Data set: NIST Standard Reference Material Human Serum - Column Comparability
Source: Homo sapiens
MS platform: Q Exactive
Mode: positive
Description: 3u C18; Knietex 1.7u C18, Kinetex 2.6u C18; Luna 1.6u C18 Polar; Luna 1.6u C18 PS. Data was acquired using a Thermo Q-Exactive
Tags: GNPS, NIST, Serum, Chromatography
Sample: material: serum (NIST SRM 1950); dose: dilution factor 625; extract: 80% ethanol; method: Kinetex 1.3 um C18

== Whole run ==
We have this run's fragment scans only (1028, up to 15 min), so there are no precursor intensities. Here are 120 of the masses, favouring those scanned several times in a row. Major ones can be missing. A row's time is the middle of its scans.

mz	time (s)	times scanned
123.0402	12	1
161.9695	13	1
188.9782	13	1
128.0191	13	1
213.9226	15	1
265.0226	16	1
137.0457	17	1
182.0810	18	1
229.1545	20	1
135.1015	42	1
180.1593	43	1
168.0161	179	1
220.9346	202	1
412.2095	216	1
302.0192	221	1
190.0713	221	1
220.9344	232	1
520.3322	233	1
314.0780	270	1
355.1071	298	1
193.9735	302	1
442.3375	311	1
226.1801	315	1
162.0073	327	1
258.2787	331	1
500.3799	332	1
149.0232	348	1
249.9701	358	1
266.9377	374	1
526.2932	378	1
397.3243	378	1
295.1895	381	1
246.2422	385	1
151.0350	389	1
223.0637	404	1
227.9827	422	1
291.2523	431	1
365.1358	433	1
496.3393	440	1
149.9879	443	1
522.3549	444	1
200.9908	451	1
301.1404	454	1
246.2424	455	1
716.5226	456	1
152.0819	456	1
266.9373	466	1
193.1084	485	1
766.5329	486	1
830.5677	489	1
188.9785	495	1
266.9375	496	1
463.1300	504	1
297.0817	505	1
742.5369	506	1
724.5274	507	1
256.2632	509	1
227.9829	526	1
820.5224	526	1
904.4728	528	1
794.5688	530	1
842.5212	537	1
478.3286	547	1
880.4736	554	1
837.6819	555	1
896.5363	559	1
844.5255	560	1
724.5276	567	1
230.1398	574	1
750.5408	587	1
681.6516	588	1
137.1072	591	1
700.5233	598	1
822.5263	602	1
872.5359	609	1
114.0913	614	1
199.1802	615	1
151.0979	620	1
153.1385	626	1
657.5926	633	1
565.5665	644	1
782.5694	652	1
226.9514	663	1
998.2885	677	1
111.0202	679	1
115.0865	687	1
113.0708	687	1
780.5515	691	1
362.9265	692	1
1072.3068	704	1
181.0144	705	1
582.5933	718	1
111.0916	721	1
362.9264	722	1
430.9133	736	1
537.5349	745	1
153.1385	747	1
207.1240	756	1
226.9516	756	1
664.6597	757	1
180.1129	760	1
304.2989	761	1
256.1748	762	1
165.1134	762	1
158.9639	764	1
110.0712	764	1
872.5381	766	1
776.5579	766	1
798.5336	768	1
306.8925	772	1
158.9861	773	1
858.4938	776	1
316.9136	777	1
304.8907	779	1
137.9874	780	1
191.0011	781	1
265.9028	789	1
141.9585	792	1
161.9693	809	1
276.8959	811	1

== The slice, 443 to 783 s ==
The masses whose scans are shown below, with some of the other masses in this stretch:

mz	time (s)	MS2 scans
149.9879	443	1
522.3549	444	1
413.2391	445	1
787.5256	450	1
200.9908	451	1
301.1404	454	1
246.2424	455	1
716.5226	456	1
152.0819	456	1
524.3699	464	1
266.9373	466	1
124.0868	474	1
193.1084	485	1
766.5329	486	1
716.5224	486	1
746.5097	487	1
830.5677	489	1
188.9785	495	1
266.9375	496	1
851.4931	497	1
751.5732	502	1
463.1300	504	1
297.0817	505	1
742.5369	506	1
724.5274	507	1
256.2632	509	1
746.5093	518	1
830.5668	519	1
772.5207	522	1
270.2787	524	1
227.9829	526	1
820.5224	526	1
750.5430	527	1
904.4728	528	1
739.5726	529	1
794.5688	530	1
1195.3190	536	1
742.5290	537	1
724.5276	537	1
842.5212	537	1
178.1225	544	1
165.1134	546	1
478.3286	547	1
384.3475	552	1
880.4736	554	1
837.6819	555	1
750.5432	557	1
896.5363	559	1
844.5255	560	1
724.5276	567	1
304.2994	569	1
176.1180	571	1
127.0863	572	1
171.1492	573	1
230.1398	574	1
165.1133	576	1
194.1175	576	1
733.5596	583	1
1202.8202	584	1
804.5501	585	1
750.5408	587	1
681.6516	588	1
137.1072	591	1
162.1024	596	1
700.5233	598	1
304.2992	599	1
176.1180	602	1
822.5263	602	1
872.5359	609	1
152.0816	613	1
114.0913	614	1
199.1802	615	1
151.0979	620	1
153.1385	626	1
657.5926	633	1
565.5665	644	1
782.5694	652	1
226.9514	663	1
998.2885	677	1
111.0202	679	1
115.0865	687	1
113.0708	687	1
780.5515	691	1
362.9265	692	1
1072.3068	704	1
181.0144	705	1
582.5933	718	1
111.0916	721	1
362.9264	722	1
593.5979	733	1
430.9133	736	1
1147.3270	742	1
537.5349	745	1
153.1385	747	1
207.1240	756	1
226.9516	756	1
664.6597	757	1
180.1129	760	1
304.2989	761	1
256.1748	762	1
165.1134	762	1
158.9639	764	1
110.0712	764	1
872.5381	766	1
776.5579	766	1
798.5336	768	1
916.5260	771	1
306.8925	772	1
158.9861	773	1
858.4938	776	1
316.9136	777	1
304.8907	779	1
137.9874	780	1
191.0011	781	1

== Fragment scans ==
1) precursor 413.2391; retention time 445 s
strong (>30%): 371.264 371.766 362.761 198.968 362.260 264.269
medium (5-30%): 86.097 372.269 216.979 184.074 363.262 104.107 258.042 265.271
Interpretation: No annotation.

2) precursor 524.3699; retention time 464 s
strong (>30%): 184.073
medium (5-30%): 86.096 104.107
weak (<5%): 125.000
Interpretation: [M+H]+ of LPC 18:0, C26H54NO7P (rule-based lipid annotation). Branching and the place of the chain on the backbone are not determined.
Assigned peaks:
86.096 = C5H12N+
104.107 = C5H14NO+
184.073 = C5H15NO4P+

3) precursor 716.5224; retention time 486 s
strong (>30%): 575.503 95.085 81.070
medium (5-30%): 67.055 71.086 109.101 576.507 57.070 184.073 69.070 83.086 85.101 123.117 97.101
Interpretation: Ion formula C39H75NO8P+; adduct and structure open. Confidence 1.00. Class: Glycerophospholipids.
Assigned peaks:
57.070 = C4H9+
67.055 = C5H7+
69.070 = C5H9+
71.086 = C5H11+
81.070 = C6H9+
83.086 = C6H11+
85.101 = C6H13+
95.085 = C7H11+
97.101 = C7H13+
109.101 = C8H13+
123.117 = C9H15+
184.073 = C5H15NO4P+
575.503 = C37H67O4+

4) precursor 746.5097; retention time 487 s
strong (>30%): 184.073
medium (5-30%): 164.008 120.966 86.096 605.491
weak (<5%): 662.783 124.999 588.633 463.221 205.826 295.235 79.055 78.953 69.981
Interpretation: Ion formula probably C41H74NNaO7P+. Confidence 0.72. Class: Glycerophospholipids.
Assigned peaks:
86.096 = C5H12N+
164.008 = C2H8NNaO4P+

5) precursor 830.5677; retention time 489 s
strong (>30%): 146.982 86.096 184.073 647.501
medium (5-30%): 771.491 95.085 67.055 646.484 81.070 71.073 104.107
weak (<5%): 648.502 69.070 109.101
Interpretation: Likely formula C46H82NO8P ([M+Na]+, ion C46H82NNaO8P+). Confidence 0.91.
Assigned peaks:
67.055 = C5H7+
69.070 = C5H9+
81.070 = C6H9+
86.096 = C5H12N+
95.085 = C7H11+
104.107 = C5H14NO+
146.982 = C2H5NaO4P+
771.491 = C43H73NaO8P+ (C3H9N lost)

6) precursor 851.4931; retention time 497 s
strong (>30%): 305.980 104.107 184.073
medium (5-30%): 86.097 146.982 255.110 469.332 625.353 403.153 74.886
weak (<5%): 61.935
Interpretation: No annotation.

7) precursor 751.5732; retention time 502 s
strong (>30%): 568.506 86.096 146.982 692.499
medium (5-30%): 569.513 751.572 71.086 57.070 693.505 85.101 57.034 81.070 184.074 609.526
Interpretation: Likely formula C41H81N2O6P ([M+Na]+, ion C41H81N2NaO6P+). Confidence 0.97. Class: Sphingolipids.
Assigned peaks:
57.034 = C3H5O+
57.070 = C4H9+
71.086 = C5H11+
81.070 = C6H9+
85.101 = C6H13+
86.096 = C5H12N+
146.982 = C2H5NaO4P+
692.499 = C38H72NNaO6P+ (C3H9N lost)
751.572 = C41H81N2NaO6P+ precursor

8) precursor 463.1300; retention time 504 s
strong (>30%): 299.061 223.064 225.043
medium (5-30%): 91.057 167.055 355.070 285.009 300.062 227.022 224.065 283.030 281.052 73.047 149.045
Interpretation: Likely siloxane background ion. Confidence 0.99.

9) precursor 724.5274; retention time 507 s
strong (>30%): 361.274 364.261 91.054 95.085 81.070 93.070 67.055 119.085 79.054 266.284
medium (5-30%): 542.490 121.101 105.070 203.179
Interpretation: Ion formula C41H75NO7P+; adduct and structure open. Confidence 1.00. Class: Glycerophospholipids.
Assigned peaks:
67.055 = C5H7+
79.054 = C6H7+
81.070 = C6H9+
91.054 = C7H7+
93.070 = C7H9+
95.085 = C7H11+
105.070 = C8H9+
119.085 = C9H11+
121.101 = C9H13+
203.179 = C15H23+
266.284 = C18H36N+
361.274 = C23H37O3+
364.261 = C18H39NO4P+

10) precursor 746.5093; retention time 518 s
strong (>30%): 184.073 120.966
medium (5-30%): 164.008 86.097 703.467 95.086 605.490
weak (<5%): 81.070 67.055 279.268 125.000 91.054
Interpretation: Ion formula probably C41H74NNaO7P+. Confidence 0.72. Class: Glycerophospholipids.
Assigned peaks:
86.097 = C5H12N+
95.086 = C7H11+
164.008 = C2H8NNaO4P+
605.490 = C39H66NaO3+
703.467 = C39H69NaO7P+ (C2H5N lost)

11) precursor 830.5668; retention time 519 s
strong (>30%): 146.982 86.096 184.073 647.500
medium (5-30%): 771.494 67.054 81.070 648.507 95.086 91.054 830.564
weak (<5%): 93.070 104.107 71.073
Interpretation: Likely formula C46H82NO8P ([M+Na]+, ion C46H82NNaO8P+). Confidence 0.92. Class: Glycerophospholipids.
Assigned peaks:
67.054 = C5H7+
81.070 = C6H9+
86.096 = C5H12N+
91.054 = C7H7+
93.070 = C7H9+
95.086 = C7H11+
104.107 = C5H14NO+
146.982 = C2H5NaO4P+
648.507 = C37H72NNaO4P+
771.494 = C43H73NaO8P+ (C3H9N lost)
830.564 = C46H82NNaO8P+ precursor

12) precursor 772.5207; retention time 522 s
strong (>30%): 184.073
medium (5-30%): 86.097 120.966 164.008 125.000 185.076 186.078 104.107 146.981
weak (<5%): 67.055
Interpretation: Not annotated.

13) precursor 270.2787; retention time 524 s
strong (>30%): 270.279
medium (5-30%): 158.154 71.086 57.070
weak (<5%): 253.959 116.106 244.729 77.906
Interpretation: Likely formula C17H35NO ([M+H]+, ion C17H36NO+). Confidence 0.95.
Candidates for C17H35NO [M+H]+, with the chance of each:
0.28 N,N-bis(2-ethylhexyl)formamide, CCCCC(CC)CN(C=O)CC(CC)CCCC
0.06 N,N-dioctylformamide, CCCCCCCCN(C=O)CCCCCCCC
0.04 N-octylnonanamide, CCCCCCCCNC(=O)CCCCCCCC
0.62 something else
Assigned peaks:
57.070 = C4H9+
71.086 = C5H11+
116.106 = C6H14NO+
158.154 = C9H20NO+
270.279 = C17H36NO+ precursor

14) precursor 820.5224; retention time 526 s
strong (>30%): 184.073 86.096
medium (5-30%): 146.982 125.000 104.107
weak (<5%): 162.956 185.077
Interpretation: Unassigned.

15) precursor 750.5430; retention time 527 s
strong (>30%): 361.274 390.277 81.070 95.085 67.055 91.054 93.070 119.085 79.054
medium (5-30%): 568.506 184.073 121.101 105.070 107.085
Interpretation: Ion formula C43H77NO7P+; adduct and structure open. Confidence 1.00. Class: Glycerophospholipids.
Assigned peaks:
67.055 = C5H7+
79.054 = C6H7+
81.070 = C6H9+
91.054 = C7H7+
93.070 = C7H9+
95.085 = C7H11+
105.070 = C8H9+
107.085 = C8H11+
119.085 = C9H11+
121.101 = C9H13+
184.073 = C5H15NO4P+
361.274 = C23H37O3+
390.277 = C20H41NO4P+

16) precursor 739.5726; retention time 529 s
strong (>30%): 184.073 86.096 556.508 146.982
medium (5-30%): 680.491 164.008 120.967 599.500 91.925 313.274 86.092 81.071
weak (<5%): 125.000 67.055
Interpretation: Probably SM 37:4;O2, C42H79N2O6P, as [M+H]+. Confidence 0.73.
Assigned peaks:
67.055 = C5H7+
81.071 = C6H9+
86.096 = C5H12N+
125.000 = C2H6O4P+
184.073 = C5H15NO4P+
313.274 = C19H37O3+
556.508 = C37H66NO2+

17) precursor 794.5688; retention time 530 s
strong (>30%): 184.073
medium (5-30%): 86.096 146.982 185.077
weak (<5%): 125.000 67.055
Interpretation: Ion formula probably C45H81NO8P+.
Assigned peaks:
86.096 = C5H12N+
125.000 = C2H6O4P+
184.073 = C5H15NO4P+

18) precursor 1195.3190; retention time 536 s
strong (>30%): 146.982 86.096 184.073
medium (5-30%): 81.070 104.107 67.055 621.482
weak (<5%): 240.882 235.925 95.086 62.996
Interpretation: No annotation.

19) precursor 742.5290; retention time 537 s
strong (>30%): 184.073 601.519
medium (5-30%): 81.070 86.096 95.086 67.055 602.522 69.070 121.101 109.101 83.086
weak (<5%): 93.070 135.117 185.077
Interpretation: Unknown.

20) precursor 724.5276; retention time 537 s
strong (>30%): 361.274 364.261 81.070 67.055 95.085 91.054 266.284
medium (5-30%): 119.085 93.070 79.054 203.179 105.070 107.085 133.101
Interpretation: Ion formula C41H75NO7P+; adduct and structure open. Confidence 1.00.
Assigned peaks:
67.055 = C5H7+
79.054 = C6H7+
81.070 = C6H9+
91.054 = C7H7+
93.070 = C7H9+
95.085 = C7H11+
105.070 = C8H9+
107.085 = C8H11+
119.085 = C9H11+
133.101 = C10H13+
203.179 = C15H23+
266.284 = C18H36N+
361.274 = C23H37O3+
364.261 = C18H39NO4P+

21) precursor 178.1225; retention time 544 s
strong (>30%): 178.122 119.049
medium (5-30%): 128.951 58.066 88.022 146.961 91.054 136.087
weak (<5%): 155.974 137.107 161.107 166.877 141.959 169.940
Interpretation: Ion formula C11H16NO+; adduct and structure open. Confidence 0.95.
Candidates for C11H16NO [M]+, with the chance of each:
0.26 (2-formylphenyl)methyl-trimethylazanium, C[N+](C)(C)Cc1ccccc1C=O
0.12 trimethyl(phenacyl)azanium, C[N+](C)(C)CC(=O)c1ccccc1
0.10 (3-formylphenyl)methyl-trimethylazanium, C[N+](C)(C)Cc1cccc(C=O)c1
0.07 (4-formylphenyl)methyl-trimethylazanium, C[N+](C)(C)Cc1ccc(C=O)cc1
0.45 something else
Assigned peaks:
58.066 = C3H8N+
91.054 = C7H7+ (C4H9NO lost)
119.049 = C8H7O+ (C3H9N lost)
178.122 = C11H16NO+ precursor

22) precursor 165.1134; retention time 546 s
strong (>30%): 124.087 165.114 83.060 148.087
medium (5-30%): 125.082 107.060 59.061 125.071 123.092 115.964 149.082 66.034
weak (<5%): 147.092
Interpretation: Ion formula C8H13N4+; adduct and structure open. Confidence 1.00.
Assigned peaks:
59.061 = C2H7N2+
66.034 = C4H4N+ (C4H9N3 lost)
83.060 = C4H7N2+ (C4H6N2 lost)
107.060 = C6H7N2+ (C2H6N2 lost)
123.092 = C7H11N2+ (CH2N2 lost)
124.087 = C6H10N3+ (C2H3N lost)
125.082 = C5H9N4+ (C3H4 lost)
148.087 = C8H10N3+ (NH3 lost)
149.082 = C7H9N4+ (CH4 lost)
165.114 = C8H13N4+ precursor

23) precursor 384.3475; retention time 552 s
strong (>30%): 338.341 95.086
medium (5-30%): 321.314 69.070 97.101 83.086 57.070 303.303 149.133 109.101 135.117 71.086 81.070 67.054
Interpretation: Likely formula C23H45NO3 ([M+H]+, ion C23H46NO3+). Confidence 0.94. Class: Fatty Acyls.
Assigned peaks:
57.070 = C4H9+
67.054 = C5H7+
69.070 = C5H9+
71.086 = C5H11+
81.070 = C6H9+
83.086 = C6H11+
95.086 = C7H11+
97.101 = C7H13+
109.101 = C8H13+
135.117 = C10H15+
149.133 = C11H17+
303.303 = C22H39+
321.314 = C22H41O+ (CH5NO2 lost)
338.341 = C22H44NO+ (CH2O2 lost)

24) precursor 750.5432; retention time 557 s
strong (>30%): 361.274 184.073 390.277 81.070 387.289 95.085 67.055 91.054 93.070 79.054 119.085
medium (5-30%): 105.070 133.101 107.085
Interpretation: Ion formula C43H77NO7P+; adduct and structure open. Confidence 1.00. Class: Glycerophospholipids.
Assigned peaks:
67.055 = C5H7+
79.054 = C6H7+
81.070 = C6H9+
91.054 = C7H7+
93.070 = C7H9+
95.085 = C7H11+
105.070 = C8H9+
107.085 = C8H11+
119.085 = C9H11+
133.101 = C10H13+
184.073 = C5H15NO4P+
361.274 = C23H37O3+
387.289 = C25H39O3+
390.277 = C20H41NO4P+

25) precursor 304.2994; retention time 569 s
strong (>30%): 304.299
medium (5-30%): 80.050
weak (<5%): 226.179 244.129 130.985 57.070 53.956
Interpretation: Ion formula C21H38N+; adduct and structure open. Confidence 1.00. Class: Pyridines and derivatives.
Assigned peaks:
57.070 = C4H9+
80.050 = C5H6N+
304.299 = C21H38N+ precursor

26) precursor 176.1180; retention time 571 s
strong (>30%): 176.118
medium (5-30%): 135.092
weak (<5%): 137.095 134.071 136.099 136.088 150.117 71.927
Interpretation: Ion formula C10H14N3+; adduct and structure open. Confidence 0.94.
Assigned peaks:
134.071 = C7H8N3+ (C3H6 lost)
135.092 = C8H11N2+ (C2H3N lost)
136.088 = C7H10N3+ (C3H4 lost)
136.099 = C8H12N2+•
137.095 = C7H11N3+•
176.118 = C10H14N3+ precursor

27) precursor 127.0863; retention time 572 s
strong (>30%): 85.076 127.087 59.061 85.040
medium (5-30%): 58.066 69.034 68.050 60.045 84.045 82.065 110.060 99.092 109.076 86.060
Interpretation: Ion formula C6H11N2O+; adduct and structure open. Confidence 1.00.
Assigned peaks:
58.066 = C3H8N+ (C3H3NO lost)
59.061 = C2H7N2+ (C4H4O lost)
60.045 = C2H6NO+ (C4H5N lost)
68.050 = C4H6N+ (C2H5NO lost)
69.034 = C4H5O+ (C2H6N2 lost)
82.065 = C5H8N+ (CH3NO lost)
84.045 = C4H6NO+ (C2H5N lost)
85.040 = C3H5N2O+ (C3H6 lost)
85.076 = C4H9N2+ (C2H2O lost)
86.060 = C4H8NO+ (C2H3N lost)
99.092 = C5H11N2+ (CO lost)
109.076 = C6H9N2+ (H2O lost)
110.060 = C6H8NO+ (NH3 lost)
127.087 = C6H11N2O+ precursor

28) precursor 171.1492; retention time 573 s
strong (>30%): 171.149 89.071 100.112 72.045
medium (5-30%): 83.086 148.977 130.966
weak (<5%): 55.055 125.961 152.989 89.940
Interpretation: Likely formula C9H18N2O ([M+H]+, ion C9H19N2O+). Confidence 0.91.
Assigned peaks:
55.055 = C4H7+
72.045 = C3H6NO+ (C6H13N lost)
83.086 = C6H11+ (C3H8N2O lost)
89.071 = C3H9N2O+ (C6H10 lost)
100.112 = C6H14N+ (C3H5NO lost)
171.149 = C9H19N2O+ precursor

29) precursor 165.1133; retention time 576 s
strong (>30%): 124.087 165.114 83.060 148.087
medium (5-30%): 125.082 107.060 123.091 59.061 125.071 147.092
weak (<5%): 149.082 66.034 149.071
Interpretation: Ion formula C8H13N4+; adduct and structure open. Confidence 1.00.
Assigned peaks:
59.061 = C2H7N2+
66.034 = C4H4N+ (C4H9N3 lost)
83.060 = C4H7N2+ (C4H6N2 lost)
107.060 = C6H7N2+ (C2H6N2 lost)
123.091 = C7H11N2+ (CH2N2 lost)
124.087 = C6H10N3+ (C2H3N lost)
125.082 = C5H9N4+ (C3H4 lost)
148.087 = C8H10N3+ (NH3 lost)
149.082 = C7H9N4+ (CH4 lost)
165.114 = C8H13N4+ precursor

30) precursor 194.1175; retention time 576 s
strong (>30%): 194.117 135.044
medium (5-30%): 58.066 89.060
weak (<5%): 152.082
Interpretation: Ion formula C11H16NO2+; adduct and structure open. Confidence 1.00.
Candidates for C11H16NO2 [M]+, with the chance of each:
0.34 (4-carboxyphenyl)methyl-trimethylazanium, C[N+](C)(C)Cc1ccc(C(=O)O)cc1
0.66 something else
Assigned peaks:
58.066 = C3H8N+
135.044 = C8H7O2+ (C3H9N lost)
194.117 = C11H16NO2+ precursor

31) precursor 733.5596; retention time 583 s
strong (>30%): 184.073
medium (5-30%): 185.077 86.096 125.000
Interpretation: Candidate ion formulas, none certain: C38H78N4O7P+, score 0.08.

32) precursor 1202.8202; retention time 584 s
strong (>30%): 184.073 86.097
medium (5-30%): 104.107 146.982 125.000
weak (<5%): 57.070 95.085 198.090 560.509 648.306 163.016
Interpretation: Unknown.

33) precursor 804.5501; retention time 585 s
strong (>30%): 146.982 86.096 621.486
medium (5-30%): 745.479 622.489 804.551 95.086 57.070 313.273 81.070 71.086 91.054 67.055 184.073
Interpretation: Likely formula C44H80NO8P ([M+Na]+, ion C44H80NNaO8P+). Confidence 0.94. Class: Glycerophospholipids.
Assigned peaks:
57.070 = C4H9+
67.055 = C5H7+
71.086 = C5H11+
81.070 = C6H9+
86.096 = C5H12N+
91.054 = C7H7+
95.086 = C7H11+
146.982 = C2H5NaO4P+
313.273 = C19H37O3+
745.479 = C41H71NaO8P+ (C3H9N lost)
804.551 = C44H80NNaO8P+ precursor

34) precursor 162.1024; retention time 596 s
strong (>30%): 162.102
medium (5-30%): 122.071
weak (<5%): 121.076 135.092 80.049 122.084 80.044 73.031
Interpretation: Ion formula C9H12N3+; adduct and structure open. Confidence 1.00.
Assigned peaks:
80.049 = C5H6N+ (C4H6N2 lost)
121.076 = C7H9N2+ (C2H3N lost)
122.071 = C6H8N3+ (C3H4 lost)
122.084 = C7H10N2+•
135.092 = C8H11N2+ (HCN lost)
162.102 = C9H12N3+ precursor

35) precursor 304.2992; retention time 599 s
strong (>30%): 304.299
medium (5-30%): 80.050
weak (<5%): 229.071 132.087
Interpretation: Ion formula C21H38N+; adduct and structure open. Confidence 1.00. Class: Pyridines and derivatives.
Assigned peaks:
80.050 = C5H6N+
304.299 = C21H38N+ precursor

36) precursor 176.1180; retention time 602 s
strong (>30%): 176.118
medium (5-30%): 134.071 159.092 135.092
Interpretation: Ion formula C10H14N3+; adduct and structure open. Confidence 0.99.
Assigned peaks:
134.071 = C7H8N3+ (C3H6 lost)
135.092 = C8H11N2+ (C2H3N lost)
159.092 = C10H11N2+ (NH3 lost)
176.118 = C10H14N3+ precursor

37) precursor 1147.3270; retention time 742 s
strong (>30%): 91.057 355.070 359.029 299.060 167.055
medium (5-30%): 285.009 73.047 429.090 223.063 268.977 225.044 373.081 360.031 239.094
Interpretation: Likely siloxane background ion. Confidence 0.95.

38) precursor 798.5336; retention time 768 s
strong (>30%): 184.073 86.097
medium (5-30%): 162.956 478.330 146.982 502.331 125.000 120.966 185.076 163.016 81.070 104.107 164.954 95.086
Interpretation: Unassigned.

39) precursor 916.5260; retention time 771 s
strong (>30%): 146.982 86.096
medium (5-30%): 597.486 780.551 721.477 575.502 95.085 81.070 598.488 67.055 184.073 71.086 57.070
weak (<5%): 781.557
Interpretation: Unassigned.

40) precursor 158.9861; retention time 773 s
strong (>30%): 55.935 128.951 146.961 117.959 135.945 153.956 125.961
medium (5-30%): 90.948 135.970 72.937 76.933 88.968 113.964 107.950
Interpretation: Likely inorganic or metal-containing ion. Confidence 0.80.

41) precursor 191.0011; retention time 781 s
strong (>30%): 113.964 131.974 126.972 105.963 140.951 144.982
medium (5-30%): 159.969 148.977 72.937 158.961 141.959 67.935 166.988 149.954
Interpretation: Likely inorganic or metal-containing ion. Confidence 0.80.

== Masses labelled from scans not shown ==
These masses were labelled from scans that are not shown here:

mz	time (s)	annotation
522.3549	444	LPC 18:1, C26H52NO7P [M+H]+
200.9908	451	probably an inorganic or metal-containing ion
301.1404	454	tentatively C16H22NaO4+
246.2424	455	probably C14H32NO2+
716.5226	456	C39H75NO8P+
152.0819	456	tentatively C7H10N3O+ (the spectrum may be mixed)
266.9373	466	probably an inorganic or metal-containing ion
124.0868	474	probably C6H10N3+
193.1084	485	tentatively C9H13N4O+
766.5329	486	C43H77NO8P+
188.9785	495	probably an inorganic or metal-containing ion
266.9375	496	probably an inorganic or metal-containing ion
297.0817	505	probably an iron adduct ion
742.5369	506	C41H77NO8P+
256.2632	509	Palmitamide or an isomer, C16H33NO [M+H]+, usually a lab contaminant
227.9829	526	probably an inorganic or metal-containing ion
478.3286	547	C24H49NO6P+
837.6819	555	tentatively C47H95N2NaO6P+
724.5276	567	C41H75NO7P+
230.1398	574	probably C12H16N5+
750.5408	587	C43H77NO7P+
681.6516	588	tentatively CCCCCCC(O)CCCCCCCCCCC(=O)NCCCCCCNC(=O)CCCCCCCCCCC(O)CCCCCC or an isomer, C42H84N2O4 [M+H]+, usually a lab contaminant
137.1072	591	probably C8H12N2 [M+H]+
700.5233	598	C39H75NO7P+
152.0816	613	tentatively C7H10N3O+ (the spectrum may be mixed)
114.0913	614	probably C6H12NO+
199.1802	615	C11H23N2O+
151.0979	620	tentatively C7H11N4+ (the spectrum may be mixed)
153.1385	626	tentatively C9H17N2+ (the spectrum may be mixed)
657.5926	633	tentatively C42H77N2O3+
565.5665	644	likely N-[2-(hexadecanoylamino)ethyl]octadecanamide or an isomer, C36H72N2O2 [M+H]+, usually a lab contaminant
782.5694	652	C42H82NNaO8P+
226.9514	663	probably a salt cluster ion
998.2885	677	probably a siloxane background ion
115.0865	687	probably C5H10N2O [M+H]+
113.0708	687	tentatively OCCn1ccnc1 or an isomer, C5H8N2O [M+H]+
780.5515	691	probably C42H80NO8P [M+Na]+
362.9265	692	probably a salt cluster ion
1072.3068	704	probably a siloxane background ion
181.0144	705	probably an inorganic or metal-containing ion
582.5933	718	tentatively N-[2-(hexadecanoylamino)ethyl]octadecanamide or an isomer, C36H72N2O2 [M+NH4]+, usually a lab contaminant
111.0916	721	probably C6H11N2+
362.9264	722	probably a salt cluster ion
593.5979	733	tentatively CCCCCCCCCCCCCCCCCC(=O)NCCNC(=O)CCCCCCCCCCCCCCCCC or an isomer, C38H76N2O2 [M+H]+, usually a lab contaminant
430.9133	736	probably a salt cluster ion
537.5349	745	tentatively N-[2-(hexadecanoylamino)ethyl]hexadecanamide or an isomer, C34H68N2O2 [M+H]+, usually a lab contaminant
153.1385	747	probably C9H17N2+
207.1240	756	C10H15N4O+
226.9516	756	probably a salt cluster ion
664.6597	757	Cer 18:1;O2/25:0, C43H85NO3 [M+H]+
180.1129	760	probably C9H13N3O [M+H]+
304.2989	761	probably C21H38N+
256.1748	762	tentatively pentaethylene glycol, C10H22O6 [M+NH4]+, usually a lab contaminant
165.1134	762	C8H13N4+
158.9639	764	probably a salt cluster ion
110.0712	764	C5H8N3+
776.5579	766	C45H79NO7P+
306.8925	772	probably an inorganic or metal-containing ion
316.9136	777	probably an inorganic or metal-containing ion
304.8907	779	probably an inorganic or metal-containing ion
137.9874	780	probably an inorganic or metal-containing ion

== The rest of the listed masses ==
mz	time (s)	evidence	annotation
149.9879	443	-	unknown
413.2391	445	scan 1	unknown
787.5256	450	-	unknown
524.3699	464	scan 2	LPC 18:0, C26H54NO7P [M+H]+
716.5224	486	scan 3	C39H75NO8P+
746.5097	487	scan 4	tentatively C41H74NNaO7P+
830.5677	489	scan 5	probably C46H82NO8P [M+Na]+
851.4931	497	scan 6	unknown
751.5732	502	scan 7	probably C41H81N2O6P [M+Na]+
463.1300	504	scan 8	probably a siloxane background ion
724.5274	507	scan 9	C41H75NO7P+
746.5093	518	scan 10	tentatively C41H74NNaO7P+
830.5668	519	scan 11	probably C46H82NO8P [M+Na]+
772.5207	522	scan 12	unknown
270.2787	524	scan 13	probably C17H35NO [M+H]+
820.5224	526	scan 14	unknown
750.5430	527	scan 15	C43H77NO7P+
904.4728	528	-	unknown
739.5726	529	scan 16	likely SM 37:4;O2, C42H79N2O6P [M+H]+
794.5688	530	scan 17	tentatively C45H81NO8P+
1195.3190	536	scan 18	unknown
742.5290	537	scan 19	unknown
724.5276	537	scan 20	C41H75NO7P+
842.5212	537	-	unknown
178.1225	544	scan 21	C11H16NO+
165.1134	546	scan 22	C8H13N4+
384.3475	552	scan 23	probably C23H45NO3 [M+H]+
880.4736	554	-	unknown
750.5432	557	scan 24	C43H77NO7P+
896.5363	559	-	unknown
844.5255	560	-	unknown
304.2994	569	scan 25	C21H38N+
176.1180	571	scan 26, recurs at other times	C10H14N3+ (perhaps background, or a peak's tail)
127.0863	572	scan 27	C6H11N2O+
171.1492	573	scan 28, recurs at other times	probably C9H18N2O [M+H]+ (perhaps background, or a peak's tail)
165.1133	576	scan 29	C8H13N4+
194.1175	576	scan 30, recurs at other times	C11H16NO2+ (perhaps background, or a peak's tail)
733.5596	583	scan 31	unknown
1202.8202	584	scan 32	unknown
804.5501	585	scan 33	probably C44H80NO8P [M+Na]+
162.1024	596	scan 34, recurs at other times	C9H12N3+ (perhaps background, or a peak's tail)
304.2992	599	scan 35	C21H38N+
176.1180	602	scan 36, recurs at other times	C10H14N3+ (perhaps background, or a peak's tail)
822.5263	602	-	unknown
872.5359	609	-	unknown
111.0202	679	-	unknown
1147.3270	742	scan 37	probably a siloxane background ion
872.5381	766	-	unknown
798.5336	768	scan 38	unknown
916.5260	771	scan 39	unknown
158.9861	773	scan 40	probably an inorganic or metal-containing ion
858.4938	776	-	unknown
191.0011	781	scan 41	probably an inorganic or metal-containing ion